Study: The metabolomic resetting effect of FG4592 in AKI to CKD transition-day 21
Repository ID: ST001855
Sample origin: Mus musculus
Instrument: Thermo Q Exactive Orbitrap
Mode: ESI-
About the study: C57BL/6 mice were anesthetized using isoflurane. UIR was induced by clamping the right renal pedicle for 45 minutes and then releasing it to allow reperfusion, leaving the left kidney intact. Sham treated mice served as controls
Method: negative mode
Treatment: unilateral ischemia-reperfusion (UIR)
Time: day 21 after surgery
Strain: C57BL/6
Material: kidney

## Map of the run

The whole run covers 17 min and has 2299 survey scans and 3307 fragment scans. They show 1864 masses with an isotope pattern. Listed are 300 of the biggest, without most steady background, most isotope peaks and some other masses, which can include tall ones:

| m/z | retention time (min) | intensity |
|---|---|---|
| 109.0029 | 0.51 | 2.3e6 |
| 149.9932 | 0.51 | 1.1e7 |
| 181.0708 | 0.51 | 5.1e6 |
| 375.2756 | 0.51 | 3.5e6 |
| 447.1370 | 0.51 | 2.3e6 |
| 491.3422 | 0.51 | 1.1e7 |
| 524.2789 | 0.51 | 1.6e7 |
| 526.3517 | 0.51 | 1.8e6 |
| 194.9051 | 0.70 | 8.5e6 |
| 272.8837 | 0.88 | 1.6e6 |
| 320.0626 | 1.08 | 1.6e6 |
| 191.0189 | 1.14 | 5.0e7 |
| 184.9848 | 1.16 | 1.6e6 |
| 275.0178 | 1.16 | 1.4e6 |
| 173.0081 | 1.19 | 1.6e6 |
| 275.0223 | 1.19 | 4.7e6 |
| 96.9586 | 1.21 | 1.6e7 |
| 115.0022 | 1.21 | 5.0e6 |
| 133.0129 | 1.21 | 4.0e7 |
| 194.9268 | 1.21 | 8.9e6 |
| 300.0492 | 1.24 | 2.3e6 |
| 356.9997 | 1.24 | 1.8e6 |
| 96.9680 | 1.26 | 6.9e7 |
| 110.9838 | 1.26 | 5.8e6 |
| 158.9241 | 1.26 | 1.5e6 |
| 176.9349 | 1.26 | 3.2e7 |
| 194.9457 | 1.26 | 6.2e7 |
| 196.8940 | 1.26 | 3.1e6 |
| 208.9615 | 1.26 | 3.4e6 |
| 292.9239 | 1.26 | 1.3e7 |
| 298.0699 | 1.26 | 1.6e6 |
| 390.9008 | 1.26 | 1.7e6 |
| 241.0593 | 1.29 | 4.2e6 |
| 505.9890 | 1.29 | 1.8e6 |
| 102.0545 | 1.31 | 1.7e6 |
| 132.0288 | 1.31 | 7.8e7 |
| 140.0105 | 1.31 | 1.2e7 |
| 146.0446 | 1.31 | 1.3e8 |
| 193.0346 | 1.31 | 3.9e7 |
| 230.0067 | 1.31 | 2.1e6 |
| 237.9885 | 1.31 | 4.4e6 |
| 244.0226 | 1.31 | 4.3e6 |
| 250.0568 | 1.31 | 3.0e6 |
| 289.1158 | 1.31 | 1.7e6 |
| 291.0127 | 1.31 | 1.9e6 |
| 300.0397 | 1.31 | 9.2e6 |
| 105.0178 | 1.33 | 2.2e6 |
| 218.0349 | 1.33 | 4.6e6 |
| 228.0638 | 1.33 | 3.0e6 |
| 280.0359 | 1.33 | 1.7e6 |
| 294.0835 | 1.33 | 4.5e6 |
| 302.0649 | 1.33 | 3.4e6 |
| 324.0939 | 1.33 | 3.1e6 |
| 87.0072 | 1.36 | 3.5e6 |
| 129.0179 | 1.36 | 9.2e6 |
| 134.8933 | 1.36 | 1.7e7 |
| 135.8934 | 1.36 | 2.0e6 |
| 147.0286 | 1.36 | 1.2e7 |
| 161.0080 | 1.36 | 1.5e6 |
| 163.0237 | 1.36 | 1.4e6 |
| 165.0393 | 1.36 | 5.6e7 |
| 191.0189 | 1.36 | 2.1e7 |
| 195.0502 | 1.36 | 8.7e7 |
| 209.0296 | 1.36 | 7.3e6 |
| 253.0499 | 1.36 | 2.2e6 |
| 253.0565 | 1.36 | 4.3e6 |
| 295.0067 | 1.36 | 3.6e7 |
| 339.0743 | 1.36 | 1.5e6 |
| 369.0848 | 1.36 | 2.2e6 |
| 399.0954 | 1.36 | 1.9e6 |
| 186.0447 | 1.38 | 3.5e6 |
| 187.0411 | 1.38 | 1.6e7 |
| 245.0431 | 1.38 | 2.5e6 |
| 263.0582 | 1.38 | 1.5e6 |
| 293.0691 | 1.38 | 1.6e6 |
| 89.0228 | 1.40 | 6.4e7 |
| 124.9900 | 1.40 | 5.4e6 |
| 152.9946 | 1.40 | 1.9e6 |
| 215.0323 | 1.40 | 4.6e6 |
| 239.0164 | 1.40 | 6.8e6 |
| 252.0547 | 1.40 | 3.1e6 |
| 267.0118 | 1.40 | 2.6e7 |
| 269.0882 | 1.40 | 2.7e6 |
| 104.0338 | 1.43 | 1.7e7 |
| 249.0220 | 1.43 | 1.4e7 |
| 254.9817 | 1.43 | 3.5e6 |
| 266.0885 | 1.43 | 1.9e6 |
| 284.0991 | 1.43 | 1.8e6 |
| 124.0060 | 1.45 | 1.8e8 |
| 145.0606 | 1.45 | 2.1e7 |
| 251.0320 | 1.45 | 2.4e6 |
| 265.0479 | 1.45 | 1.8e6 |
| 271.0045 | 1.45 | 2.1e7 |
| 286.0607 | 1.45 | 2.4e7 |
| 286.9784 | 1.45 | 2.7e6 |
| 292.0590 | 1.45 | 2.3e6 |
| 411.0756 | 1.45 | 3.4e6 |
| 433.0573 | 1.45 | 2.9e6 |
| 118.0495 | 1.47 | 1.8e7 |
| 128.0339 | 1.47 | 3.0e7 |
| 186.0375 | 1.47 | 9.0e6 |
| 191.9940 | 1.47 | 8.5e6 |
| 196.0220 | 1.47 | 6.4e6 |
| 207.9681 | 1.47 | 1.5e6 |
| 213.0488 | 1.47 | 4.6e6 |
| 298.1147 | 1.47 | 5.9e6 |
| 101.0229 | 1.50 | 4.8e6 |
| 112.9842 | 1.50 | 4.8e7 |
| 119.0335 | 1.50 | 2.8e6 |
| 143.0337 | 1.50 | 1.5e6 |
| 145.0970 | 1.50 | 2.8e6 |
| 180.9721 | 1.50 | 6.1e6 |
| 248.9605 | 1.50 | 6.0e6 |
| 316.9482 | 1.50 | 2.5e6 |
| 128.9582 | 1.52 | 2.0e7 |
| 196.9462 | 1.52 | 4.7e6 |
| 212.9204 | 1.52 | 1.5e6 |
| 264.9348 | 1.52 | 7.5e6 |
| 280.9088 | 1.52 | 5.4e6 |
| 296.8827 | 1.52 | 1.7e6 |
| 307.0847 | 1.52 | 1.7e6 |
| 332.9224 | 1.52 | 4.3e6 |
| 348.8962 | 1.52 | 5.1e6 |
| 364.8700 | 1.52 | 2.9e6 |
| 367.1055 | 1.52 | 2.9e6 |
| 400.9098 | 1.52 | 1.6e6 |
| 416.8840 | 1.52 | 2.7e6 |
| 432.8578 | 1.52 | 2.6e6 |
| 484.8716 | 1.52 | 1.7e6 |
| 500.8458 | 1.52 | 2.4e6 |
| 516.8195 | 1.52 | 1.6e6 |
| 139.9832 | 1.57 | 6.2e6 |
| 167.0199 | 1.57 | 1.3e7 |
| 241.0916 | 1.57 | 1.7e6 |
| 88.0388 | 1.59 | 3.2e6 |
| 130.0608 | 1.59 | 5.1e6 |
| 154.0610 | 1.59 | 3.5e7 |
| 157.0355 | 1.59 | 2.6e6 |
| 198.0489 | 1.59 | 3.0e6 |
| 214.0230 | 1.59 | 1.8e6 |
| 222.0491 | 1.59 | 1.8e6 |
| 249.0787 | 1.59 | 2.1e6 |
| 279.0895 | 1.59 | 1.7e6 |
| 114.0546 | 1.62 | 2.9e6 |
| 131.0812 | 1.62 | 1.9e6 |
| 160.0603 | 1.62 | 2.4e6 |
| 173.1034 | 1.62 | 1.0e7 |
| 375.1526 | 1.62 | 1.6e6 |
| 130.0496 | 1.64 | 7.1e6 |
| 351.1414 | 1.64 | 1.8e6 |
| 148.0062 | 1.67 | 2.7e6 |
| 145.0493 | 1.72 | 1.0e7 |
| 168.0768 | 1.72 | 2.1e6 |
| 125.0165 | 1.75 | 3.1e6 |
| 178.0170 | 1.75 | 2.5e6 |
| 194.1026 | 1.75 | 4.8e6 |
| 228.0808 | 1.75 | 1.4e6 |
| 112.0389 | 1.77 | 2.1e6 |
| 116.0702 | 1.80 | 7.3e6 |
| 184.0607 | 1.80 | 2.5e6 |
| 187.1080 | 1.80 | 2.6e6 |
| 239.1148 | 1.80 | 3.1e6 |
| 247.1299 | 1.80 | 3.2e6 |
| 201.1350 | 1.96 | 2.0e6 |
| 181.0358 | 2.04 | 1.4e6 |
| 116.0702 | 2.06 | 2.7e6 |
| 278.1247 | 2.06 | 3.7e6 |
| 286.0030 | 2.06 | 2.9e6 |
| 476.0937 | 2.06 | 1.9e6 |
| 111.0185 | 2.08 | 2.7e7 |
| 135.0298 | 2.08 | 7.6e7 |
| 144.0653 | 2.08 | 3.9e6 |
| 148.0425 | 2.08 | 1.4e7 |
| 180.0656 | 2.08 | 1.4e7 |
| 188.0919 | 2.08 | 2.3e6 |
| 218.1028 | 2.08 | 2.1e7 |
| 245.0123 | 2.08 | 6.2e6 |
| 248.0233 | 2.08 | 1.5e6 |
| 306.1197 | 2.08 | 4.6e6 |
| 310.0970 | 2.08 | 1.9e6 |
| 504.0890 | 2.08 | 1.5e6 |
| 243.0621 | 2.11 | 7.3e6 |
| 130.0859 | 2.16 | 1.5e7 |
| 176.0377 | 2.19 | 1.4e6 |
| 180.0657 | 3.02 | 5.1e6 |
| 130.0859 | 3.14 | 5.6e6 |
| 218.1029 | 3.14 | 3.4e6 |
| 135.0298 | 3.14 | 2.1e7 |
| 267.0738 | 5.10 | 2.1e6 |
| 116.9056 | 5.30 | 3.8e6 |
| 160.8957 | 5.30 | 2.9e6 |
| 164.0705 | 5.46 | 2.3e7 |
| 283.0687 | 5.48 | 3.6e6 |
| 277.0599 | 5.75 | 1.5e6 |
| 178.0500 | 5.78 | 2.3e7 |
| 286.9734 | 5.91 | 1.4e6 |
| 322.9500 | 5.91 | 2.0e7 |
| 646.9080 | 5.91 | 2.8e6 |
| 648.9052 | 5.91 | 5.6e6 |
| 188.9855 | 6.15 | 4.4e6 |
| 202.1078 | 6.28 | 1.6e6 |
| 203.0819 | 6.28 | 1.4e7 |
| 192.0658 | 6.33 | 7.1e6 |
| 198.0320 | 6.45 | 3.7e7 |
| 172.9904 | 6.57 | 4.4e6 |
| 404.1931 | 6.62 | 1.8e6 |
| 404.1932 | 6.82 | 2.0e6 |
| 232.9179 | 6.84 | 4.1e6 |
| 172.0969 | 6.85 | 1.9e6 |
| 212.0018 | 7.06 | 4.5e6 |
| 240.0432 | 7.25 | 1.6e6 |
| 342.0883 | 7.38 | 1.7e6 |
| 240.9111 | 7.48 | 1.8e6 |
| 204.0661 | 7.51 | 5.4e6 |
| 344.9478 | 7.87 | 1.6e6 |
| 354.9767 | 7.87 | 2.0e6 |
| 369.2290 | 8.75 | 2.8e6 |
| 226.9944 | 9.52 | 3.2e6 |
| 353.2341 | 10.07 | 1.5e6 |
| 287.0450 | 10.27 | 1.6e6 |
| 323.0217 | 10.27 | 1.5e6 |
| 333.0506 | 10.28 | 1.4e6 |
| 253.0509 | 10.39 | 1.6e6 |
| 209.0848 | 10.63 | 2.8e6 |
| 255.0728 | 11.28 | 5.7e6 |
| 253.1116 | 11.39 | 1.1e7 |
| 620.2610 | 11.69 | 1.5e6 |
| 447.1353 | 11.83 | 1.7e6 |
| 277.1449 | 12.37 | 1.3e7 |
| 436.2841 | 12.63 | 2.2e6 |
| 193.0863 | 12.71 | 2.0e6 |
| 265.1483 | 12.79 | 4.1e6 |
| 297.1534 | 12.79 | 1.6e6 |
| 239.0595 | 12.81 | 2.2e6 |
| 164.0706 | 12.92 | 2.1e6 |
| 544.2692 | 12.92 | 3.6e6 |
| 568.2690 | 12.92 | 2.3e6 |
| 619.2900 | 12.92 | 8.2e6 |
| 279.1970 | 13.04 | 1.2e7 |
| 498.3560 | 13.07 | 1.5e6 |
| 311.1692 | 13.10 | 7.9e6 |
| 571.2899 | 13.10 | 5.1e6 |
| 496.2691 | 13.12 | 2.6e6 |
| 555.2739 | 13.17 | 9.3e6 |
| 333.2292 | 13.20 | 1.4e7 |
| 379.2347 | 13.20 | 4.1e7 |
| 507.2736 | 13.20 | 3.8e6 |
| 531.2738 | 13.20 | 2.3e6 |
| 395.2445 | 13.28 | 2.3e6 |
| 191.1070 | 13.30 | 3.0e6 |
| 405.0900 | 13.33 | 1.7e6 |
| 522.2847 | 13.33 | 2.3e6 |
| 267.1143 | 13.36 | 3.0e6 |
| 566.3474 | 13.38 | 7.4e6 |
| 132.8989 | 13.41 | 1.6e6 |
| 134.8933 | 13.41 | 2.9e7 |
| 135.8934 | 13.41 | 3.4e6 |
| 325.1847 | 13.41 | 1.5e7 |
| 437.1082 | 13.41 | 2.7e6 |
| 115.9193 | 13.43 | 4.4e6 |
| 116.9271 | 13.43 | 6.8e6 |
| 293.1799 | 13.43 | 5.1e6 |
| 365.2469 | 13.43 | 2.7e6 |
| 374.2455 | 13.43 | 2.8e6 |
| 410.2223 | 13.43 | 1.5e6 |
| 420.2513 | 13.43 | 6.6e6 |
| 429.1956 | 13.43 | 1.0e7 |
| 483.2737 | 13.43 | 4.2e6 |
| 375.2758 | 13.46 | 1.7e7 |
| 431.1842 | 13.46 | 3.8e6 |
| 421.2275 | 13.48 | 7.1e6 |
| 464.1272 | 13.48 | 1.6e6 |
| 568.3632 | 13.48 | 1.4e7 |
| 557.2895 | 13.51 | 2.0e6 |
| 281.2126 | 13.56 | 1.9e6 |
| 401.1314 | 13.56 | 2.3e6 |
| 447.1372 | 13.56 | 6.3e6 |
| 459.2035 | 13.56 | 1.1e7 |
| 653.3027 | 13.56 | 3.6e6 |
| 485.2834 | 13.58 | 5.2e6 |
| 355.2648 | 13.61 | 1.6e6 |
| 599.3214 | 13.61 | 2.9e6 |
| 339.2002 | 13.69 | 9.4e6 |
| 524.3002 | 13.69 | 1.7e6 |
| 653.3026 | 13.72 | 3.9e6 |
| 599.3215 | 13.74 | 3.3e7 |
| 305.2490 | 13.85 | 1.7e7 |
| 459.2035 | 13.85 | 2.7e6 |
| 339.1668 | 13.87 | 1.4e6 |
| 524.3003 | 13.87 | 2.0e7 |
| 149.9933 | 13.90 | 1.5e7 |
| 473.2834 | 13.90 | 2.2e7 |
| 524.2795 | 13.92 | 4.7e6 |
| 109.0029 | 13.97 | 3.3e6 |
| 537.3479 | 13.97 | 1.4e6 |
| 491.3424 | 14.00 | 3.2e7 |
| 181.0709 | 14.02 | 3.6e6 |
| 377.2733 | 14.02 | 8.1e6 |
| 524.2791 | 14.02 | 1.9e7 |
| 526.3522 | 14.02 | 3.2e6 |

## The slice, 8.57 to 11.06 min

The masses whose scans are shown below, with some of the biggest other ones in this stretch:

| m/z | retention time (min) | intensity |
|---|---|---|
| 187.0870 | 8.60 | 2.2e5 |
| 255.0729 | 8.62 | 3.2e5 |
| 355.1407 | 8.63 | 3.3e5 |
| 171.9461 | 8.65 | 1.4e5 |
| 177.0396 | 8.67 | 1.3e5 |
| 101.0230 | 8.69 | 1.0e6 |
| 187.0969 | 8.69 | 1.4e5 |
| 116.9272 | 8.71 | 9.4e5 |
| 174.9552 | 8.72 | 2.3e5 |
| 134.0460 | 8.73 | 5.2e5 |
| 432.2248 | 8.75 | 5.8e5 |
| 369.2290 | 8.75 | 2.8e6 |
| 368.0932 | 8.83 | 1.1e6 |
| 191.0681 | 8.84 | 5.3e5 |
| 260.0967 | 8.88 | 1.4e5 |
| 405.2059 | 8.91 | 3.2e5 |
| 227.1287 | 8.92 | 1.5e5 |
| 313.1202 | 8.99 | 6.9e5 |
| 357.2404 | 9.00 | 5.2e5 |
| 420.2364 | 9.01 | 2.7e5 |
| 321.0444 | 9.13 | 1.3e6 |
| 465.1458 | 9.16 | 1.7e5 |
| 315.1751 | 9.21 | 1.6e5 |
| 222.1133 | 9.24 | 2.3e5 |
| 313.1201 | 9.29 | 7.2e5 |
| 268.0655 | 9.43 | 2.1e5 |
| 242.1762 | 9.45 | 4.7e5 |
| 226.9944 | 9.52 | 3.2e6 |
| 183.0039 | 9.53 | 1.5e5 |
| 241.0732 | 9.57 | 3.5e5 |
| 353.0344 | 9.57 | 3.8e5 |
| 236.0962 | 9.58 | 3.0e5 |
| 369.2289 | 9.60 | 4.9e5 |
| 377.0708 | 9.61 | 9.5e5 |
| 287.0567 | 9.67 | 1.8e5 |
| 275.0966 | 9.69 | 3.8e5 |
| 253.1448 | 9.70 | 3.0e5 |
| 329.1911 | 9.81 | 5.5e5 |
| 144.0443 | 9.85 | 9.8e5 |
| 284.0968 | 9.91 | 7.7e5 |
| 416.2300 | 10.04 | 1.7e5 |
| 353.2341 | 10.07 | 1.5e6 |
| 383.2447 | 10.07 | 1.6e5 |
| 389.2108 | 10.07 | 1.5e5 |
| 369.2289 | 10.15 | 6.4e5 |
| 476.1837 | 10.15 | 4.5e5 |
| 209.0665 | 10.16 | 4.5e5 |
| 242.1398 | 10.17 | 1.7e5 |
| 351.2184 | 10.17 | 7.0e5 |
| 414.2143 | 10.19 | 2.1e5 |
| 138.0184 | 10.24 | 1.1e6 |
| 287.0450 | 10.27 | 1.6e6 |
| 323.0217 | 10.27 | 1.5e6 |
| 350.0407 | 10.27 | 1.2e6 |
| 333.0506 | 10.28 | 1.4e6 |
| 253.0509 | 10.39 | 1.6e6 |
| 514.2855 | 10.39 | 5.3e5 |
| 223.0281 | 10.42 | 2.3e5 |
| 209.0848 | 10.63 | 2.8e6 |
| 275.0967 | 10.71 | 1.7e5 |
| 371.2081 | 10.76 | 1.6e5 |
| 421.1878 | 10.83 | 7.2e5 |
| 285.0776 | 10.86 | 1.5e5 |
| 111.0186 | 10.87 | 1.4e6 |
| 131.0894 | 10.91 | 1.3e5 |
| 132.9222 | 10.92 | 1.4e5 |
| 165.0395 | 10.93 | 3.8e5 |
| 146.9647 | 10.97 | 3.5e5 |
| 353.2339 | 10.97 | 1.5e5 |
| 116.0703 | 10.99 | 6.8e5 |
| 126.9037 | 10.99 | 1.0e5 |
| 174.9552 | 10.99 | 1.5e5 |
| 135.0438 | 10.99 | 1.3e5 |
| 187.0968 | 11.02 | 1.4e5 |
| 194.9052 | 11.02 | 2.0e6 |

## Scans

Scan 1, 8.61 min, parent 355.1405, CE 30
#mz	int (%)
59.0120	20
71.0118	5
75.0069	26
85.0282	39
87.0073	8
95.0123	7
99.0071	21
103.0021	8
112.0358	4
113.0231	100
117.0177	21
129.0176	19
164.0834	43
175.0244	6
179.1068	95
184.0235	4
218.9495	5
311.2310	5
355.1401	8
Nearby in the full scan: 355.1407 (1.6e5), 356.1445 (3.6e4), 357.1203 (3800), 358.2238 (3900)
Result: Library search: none. Tentative formulas, best first: C18H19N4O4- 0.36; C17H23O8- 0.18. Losses from the precursor: C6H8O6 to 179.1068. Low-mass fragments fit 113.0231 C5H5O3-, 103.0021 C3H3O4-, 87.0073 C3H3O3-, 75.0069 C2H3O3-, 59.0120 C2H3O2-. Possible markers: 113.0231 (hexuronic acid or hexose fragment).

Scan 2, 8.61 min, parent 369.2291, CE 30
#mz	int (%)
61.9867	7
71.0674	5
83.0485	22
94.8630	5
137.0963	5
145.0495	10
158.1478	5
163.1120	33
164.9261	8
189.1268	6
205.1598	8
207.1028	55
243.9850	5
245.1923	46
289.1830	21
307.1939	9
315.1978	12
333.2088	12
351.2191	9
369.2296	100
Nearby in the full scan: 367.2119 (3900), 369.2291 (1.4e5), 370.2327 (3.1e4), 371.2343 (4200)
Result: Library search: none. Tentative formulas, best first: C17H37O6S- 0.12. Losses from the precursor: 3 H2O to 315.1978. Low-mass fragments fit 163.1120 C11H15O-.

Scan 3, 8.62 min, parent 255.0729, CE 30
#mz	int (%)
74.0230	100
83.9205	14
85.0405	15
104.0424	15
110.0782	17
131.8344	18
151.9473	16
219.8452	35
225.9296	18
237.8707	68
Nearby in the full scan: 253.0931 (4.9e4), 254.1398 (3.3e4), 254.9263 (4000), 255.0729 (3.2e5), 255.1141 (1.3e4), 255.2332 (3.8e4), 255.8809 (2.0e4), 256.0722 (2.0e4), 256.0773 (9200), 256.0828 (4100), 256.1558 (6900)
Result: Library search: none. No formula scored well. Low-mass fragments fit 85.0405 C3H5N2O-, 74.0230 C2H4NO2-. Possible markers: 74.0230 (glycinate).

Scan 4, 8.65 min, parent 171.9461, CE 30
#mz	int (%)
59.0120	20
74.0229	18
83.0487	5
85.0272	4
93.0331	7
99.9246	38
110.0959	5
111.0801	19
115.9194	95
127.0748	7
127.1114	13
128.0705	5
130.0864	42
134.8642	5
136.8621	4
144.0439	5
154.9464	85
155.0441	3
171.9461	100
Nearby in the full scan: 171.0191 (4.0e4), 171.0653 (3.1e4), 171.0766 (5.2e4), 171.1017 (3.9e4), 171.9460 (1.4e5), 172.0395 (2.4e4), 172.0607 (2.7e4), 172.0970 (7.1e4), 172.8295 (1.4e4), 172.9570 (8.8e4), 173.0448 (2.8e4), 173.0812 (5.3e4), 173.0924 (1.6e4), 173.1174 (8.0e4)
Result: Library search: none. No formula scored well.

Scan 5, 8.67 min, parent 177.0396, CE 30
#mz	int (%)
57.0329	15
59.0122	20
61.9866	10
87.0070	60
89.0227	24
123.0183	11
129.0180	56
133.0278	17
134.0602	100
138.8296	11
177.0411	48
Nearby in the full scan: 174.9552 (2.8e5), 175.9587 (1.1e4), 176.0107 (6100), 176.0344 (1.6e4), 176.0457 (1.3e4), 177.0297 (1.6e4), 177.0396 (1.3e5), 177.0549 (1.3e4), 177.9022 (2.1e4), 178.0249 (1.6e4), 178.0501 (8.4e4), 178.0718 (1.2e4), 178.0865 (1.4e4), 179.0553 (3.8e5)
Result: The ion is C6H9O6-. (p = 1.00).
Peaks:
  57.0329 = C3H5O-
  59.0122 = C2H3O2-
  87.0070 = C3H3O3-
  89.0227 = C3H5O3-
  129.0180 = C5H5O4-

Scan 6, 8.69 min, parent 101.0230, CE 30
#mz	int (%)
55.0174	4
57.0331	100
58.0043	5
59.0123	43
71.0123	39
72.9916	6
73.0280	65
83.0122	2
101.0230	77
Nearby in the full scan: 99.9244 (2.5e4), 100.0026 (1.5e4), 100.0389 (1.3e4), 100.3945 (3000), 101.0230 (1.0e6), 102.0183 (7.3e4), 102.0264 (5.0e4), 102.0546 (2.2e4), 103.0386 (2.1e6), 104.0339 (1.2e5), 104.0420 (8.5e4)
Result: Formula only (level 4): ion C4H5O3-; adduct uncertain.
Peaks:
  55.0174 = C3H3O-
  57.0331 = C3H5O-
  59.0123 = C2H3O2-
  71.0123 = C3H3O2-
  72.9916 = C2HO3-
  73.0280 = C3H5O2-
  101.0230 = C4H5O3- (precursor)

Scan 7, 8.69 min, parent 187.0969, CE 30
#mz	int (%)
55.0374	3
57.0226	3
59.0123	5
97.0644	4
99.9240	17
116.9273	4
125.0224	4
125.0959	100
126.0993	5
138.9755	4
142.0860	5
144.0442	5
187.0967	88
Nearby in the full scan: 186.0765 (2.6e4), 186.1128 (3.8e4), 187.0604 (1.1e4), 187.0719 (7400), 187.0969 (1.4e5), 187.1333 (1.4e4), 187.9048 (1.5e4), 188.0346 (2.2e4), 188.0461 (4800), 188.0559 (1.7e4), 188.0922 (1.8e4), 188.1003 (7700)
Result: Tentatively Azelaic acid, O=C(O)CCCCCCCC(=O)O (C9H16O4, [M-H]-). (p = 0.53). Class: Fatty Acyls.
Ranked candidates for C9H16O4 [M-H]-:
  Azelaic acid, O=C(O)CCCCCCCC(=O)O: 53%
  3-ethylheptanedioic acid, CCC(CCCC(=O)O)CC(=O)O: 6%
  3,4-dimethylheptanedioic acid, CC(CCC(=O)O)C(C)CC(=O)O: 5%
  not listed: 36%
Peaks:
  59.0123 = C2H3O2-
  125.0224 = C6H5O3-
  125.0959 = C8H13O-
  187.0967 = C9H15O4- (precursor)

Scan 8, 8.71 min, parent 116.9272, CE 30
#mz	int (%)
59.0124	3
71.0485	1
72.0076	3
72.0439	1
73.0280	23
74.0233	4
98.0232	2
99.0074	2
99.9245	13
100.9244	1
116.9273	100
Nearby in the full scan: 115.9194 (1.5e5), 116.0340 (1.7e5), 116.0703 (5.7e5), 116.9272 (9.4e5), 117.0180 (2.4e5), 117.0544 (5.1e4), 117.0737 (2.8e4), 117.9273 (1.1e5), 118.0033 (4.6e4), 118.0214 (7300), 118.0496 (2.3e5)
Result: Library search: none. No formula scored well.

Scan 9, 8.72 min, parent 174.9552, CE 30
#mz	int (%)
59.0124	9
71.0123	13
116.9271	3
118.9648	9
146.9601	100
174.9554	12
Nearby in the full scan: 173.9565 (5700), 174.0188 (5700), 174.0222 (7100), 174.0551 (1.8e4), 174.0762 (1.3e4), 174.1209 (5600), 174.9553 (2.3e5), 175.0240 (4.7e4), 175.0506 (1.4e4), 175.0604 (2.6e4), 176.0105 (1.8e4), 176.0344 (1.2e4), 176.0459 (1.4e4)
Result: Likely inorganic or metal-containing ion. (p = 0.80)

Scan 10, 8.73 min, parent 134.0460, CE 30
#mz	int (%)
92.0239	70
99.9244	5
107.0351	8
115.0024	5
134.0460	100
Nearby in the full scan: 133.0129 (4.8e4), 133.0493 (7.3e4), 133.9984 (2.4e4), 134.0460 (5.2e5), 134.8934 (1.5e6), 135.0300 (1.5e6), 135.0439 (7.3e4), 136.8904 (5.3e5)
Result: Ion formula probably C5H4N5-. A better scan would help confirm this. (p = 0.89).
Peaks:
  92.0239 = C4H2N3-
  107.0351 = C4H3N4-
  134.0460 = C5H4N5- (precursor)

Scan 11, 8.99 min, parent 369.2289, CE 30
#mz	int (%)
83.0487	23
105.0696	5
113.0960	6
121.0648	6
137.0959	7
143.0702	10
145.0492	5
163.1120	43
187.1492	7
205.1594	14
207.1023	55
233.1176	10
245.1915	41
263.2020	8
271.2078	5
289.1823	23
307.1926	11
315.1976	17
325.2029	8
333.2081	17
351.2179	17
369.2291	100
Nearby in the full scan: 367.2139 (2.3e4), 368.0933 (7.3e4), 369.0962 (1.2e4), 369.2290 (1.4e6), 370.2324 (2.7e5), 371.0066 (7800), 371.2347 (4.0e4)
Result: C20H34O6, seen as [M-H]-. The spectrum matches 6-keto-PGF1a, CCCCCC(O)C=CC1C(O)CC(O)C1CC(=O)CCCCC(=O)O (MSI level 2). Class: Lipids and lipid-like molecules > Fatty Acyls.
Peaks:
  83.0487 = C5H7O-
  105.0696 = C8H9-
  113.0960 = C7H13O-
  121.0648 = C8H9O-
  137.0959 = C9H13O-
  143.0702 = C7H11O3-
  163.1120 = C11H15O-
  205.1594 = C14H21O-
  207.1023 = C12H15O3-

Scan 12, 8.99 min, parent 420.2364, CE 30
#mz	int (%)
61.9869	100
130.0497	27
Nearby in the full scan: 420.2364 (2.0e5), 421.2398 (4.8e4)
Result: Ion formula probably C23H34NO6-. (p = 0.62).
Peaks:
  130.0497 = C5H8NO3-

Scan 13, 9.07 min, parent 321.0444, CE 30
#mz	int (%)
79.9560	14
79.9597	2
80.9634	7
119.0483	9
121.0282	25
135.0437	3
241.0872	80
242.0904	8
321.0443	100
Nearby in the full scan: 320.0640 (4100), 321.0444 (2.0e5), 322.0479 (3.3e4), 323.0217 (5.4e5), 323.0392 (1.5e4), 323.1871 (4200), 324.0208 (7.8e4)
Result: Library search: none. Tentative formulas, best first: C12H17O6S2- 0.19. Losses from the precursor: SO3 to 241.0872.

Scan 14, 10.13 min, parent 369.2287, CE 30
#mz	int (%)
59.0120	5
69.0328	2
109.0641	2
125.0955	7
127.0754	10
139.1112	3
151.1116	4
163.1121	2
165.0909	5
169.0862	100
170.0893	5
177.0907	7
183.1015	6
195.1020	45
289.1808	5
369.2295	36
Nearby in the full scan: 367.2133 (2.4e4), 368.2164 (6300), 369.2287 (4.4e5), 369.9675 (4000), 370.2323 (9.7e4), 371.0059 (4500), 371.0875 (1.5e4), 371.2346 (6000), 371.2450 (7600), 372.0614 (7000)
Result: [M-H]-, C20H34O6, CCCCCC(O)C=CC1OC(O)CC(O)C1CC=CCCCC(=O)O, TXB2 [level 2]. Compound class: Fatty Acyls.
Peaks:
  59.0120 = C2H3O2- acetate or sugar cross-ring ion
  69.0328 = C4H5O-
  125.0955 = C8H13O-
  151.1116 = C10H15O-
  169.0862 = C9H13O3-
  177.0907 = C11H13O2-
  195.1020 = C11H15O3-

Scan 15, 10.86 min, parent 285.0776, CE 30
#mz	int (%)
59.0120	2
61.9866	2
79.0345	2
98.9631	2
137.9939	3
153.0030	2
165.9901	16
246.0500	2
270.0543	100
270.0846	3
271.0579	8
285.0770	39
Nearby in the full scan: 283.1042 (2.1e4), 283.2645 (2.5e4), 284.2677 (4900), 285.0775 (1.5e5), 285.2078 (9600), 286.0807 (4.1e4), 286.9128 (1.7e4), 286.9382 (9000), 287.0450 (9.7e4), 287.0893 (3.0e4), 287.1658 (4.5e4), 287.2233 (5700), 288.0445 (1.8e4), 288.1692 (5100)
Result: Likely iron adduct ion: FeC13H20NONa-. (p = 0.64)

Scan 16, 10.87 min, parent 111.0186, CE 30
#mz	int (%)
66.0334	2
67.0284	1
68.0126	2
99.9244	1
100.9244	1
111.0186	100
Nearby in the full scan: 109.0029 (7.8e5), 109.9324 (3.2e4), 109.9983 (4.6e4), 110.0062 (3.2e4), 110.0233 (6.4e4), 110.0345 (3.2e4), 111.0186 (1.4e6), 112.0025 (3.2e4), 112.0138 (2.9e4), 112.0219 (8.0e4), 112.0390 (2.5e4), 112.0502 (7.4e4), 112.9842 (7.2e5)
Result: Likely formula C4H4N2O2 ([M-H]-, ion C4H3N2O2-).

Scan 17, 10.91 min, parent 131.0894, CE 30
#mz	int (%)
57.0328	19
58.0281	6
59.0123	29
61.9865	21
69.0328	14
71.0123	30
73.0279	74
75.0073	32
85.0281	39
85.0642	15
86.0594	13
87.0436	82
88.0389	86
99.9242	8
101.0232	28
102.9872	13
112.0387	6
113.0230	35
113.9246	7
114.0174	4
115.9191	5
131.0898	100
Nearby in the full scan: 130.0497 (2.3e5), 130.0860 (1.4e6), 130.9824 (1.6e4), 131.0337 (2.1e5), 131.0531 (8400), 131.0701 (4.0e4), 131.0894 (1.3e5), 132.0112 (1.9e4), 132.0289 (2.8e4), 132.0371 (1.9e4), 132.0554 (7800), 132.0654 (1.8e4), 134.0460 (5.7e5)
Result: Ion formula probably C6H12NO2-. The selected precursor is its M+1 isotope peak. (p = 0.51) The spectrum may be mixed.

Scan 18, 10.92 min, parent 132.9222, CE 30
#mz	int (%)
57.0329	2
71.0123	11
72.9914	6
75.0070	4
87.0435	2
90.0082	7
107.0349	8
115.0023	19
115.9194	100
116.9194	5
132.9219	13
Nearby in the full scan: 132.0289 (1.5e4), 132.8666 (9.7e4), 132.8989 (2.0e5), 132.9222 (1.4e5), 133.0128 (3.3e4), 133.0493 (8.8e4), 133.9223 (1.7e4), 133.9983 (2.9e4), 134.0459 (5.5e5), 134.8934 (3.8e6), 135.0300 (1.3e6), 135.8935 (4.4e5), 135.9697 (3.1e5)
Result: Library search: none. No formula scored well. The spectrum may be mixed.

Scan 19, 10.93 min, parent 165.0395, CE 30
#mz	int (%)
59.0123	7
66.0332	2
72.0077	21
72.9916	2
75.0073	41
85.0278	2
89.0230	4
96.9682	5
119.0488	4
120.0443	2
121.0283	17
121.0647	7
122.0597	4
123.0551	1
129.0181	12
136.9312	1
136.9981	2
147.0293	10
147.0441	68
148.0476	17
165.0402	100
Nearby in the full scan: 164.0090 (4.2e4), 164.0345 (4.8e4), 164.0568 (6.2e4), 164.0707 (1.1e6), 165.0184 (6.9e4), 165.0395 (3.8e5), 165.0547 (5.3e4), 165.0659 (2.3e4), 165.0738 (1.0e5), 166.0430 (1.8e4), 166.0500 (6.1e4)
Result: The ion is C5H9O6-.

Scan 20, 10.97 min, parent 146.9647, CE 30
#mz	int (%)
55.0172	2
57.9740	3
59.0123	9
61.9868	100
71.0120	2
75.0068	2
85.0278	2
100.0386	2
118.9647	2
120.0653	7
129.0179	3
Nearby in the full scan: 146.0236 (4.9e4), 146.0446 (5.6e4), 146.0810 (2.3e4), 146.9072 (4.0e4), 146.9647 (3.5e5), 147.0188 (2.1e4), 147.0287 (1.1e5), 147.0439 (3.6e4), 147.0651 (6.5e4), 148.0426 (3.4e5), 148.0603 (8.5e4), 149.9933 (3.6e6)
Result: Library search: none. No formula scored well.

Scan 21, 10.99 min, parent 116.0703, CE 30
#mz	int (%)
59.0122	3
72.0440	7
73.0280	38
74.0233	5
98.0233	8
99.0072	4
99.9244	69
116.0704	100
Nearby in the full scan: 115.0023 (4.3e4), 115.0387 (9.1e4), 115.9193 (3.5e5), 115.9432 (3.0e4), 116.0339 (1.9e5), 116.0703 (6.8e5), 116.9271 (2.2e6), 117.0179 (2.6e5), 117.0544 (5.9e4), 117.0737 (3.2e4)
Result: Likely formula C5H11NO2 ([M-H]-, ion C5H10NO2-).

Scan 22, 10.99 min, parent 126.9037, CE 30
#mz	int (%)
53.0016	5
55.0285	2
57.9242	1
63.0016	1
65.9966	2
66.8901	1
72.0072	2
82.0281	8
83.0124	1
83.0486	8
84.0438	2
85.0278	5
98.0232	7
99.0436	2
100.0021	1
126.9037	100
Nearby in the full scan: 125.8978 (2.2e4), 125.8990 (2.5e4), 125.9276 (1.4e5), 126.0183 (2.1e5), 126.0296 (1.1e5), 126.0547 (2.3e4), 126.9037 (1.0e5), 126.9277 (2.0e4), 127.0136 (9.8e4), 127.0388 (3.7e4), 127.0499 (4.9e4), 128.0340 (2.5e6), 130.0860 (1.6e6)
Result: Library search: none. No formula scored well. The spectrum may be mixed.

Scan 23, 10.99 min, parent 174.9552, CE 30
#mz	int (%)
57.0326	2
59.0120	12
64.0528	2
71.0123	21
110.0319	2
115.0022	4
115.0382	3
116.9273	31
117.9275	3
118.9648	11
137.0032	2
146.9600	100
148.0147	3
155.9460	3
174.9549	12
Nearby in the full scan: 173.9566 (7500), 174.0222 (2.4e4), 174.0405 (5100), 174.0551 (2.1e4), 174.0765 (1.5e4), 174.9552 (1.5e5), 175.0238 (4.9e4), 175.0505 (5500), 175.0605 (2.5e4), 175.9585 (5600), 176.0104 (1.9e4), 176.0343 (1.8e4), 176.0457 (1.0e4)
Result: Likely inorganic or metal-containing ion. (p = 0.80)

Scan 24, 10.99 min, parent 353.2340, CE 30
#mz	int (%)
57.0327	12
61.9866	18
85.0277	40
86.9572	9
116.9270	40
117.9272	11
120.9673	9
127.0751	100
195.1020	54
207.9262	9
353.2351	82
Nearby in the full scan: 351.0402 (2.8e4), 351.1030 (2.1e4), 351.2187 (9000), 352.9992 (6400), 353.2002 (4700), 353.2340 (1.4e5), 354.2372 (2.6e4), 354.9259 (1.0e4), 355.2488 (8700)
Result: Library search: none. Tentative formulas, best first: C20H33O5- 0.16; C21H29N4O- 0.11.

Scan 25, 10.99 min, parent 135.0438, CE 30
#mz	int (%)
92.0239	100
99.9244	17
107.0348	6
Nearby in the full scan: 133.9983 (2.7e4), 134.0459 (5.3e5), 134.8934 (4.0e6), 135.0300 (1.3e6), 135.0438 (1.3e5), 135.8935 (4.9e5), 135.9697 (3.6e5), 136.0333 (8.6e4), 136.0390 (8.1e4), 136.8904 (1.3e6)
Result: Likely formula C8H8O2 ([M-H]-, ion C8H7O2-). The spectrum may be mixed.

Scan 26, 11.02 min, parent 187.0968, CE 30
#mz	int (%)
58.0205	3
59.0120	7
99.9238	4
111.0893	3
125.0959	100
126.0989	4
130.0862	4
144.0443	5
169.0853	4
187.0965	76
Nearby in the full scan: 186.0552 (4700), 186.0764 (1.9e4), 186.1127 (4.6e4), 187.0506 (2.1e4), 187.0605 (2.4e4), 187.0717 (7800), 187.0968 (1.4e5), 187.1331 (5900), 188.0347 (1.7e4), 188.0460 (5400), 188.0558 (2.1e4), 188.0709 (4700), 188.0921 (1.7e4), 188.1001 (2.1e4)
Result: Tentatively Azelaic acid, O=C(O)CCCCCCCC(=O)O (C9H16O4, [M-H]-). (p = 0.54). Class: Fatty Acyls.
Ranked candidates for C9H16O4 [M-H]-:
  Azelaic acid, O=C(O)CCCCCCCC(=O)O: 54%
  3-ethylheptanedioic acid, CCC(CCCC(=O)O)CC(=O)O: 6%
  3,4-dimethylheptanedioic acid, CC(CCC(=O)O)C(C)CC(=O)O: 5%
  not listed: 35%
Peaks:
  59.0120 = C2H3O2-
  125.0959 = C8H13O-
  169.0853 = C9H13O3-
  187.0965 = C9H15O4- (precursor)

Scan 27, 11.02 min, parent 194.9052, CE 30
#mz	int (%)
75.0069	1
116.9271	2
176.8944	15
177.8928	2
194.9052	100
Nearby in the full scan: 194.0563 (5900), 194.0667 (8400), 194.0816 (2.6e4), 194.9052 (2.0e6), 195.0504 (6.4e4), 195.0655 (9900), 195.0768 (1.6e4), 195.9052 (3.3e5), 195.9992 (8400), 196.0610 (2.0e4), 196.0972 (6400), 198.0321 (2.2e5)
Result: Likely inorganic or metal-containing ion. (p = 0.80)

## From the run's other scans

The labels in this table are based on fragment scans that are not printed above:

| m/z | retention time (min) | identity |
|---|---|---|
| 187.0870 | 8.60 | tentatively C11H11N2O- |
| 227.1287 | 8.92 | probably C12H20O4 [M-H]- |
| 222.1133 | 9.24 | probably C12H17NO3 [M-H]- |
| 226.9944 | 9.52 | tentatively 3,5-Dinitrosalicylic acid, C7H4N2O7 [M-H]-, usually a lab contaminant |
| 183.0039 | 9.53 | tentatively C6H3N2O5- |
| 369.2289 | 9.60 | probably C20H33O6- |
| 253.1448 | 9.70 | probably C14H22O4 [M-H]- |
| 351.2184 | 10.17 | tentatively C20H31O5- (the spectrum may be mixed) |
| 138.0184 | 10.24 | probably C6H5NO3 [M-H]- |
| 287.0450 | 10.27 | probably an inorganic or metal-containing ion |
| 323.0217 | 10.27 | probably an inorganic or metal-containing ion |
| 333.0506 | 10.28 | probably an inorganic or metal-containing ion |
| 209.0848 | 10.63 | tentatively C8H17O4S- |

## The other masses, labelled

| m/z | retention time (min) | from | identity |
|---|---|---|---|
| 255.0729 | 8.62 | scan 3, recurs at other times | no label (perhaps background, or a peak's tail) |
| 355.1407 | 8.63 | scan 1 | no label |
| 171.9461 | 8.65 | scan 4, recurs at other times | no label (perhaps background, or a peak's tail) |
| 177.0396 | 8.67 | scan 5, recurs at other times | C6H9O6- (perhaps background, or a peak's tail) |
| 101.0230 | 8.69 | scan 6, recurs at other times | C4H5O3- (perhaps background, or a peak's tail) |
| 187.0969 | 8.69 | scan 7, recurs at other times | tentatively Azelaic acid, C9H16O4 [M-H]- (perhaps background, or a peak's tail) |
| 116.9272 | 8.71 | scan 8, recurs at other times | no label (perhaps background, or a peak's tail) |
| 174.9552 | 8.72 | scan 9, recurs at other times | probably an inorganic or metal-containing ion (perhaps background, or a peak's tail) |
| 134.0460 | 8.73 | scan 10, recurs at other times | tentatively C5H4N5- (perhaps background, or a peak's tail) |
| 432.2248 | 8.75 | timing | probably [M+NO3]- of the molecule that gives 369.2290 (putatively 6-keto-PGF1a) |
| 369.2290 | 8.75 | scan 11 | putatively 6-keto-PGF1a, C20H34O6 [M-H]- |
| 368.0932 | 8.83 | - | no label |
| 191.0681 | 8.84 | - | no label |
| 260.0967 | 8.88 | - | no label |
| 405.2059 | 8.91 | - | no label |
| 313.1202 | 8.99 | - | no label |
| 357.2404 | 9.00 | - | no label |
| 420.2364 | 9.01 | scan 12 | tentatively C23H34NO6- |
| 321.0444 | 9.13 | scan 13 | no label |
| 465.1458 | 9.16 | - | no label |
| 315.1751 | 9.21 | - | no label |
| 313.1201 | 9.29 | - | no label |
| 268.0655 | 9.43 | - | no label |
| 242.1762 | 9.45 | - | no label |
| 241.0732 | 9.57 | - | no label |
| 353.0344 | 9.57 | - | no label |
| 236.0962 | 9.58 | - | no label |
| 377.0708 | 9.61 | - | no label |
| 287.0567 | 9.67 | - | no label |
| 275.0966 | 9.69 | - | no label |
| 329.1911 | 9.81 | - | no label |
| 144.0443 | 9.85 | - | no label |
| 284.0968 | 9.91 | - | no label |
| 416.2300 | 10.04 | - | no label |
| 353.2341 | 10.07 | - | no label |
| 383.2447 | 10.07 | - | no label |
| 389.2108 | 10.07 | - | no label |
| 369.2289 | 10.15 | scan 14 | putatively TXB2, C20H34O6 [M-H]- |
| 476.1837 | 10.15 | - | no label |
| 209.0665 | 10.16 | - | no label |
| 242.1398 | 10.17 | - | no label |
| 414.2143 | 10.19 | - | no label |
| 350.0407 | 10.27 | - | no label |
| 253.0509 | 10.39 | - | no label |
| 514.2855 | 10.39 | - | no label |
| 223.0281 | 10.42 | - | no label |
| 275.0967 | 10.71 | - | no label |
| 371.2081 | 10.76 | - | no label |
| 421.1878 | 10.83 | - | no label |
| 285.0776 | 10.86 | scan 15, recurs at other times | probably an iron adduct ion (perhaps background, or a peak's tail) |
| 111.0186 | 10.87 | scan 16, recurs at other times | probably C4H4N2O2 [M-H]- (perhaps background, or a peak's tail) |
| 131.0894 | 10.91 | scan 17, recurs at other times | perhaps an isotope peak of C6H12NO2- (perhaps background, or a peak's tail) |
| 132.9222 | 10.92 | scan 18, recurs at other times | no label (perhaps background, or a peak's tail) |
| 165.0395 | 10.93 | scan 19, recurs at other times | probably C5H9O6- (perhaps background, or a peak's tail) |
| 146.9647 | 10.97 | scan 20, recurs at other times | no label (perhaps background, or a peak's tail) |
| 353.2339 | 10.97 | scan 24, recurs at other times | no label (perhaps background, or a peak's tail) |
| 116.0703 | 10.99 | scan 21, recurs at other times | probably C5H11NO2 [M-H]- (perhaps background, or a peak's tail) |
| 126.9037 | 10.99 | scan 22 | no label |
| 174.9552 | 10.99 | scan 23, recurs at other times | probably an inorganic or metal-containing ion (perhaps background, or a peak's tail) |
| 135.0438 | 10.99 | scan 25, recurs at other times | probably C8H8O2 [M-H]- (the spectrum may be mixed) (perhaps background, or a peak's tail) |
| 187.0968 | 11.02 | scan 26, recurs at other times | tentatively Azelaic acid, C9H16O4 [M-H]- (perhaps background, or a peak's tail) |
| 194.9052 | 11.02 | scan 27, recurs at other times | probably an inorganic or metal-containing ion (perhaps background, or a peak's tail) |

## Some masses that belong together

- At 8.75 min, 2 masses probably come from one molecule, putatively 6-keto-PGF1a (C20H34O6): 369.2290 [M-H]- and 432.2248 [M+NO3]-.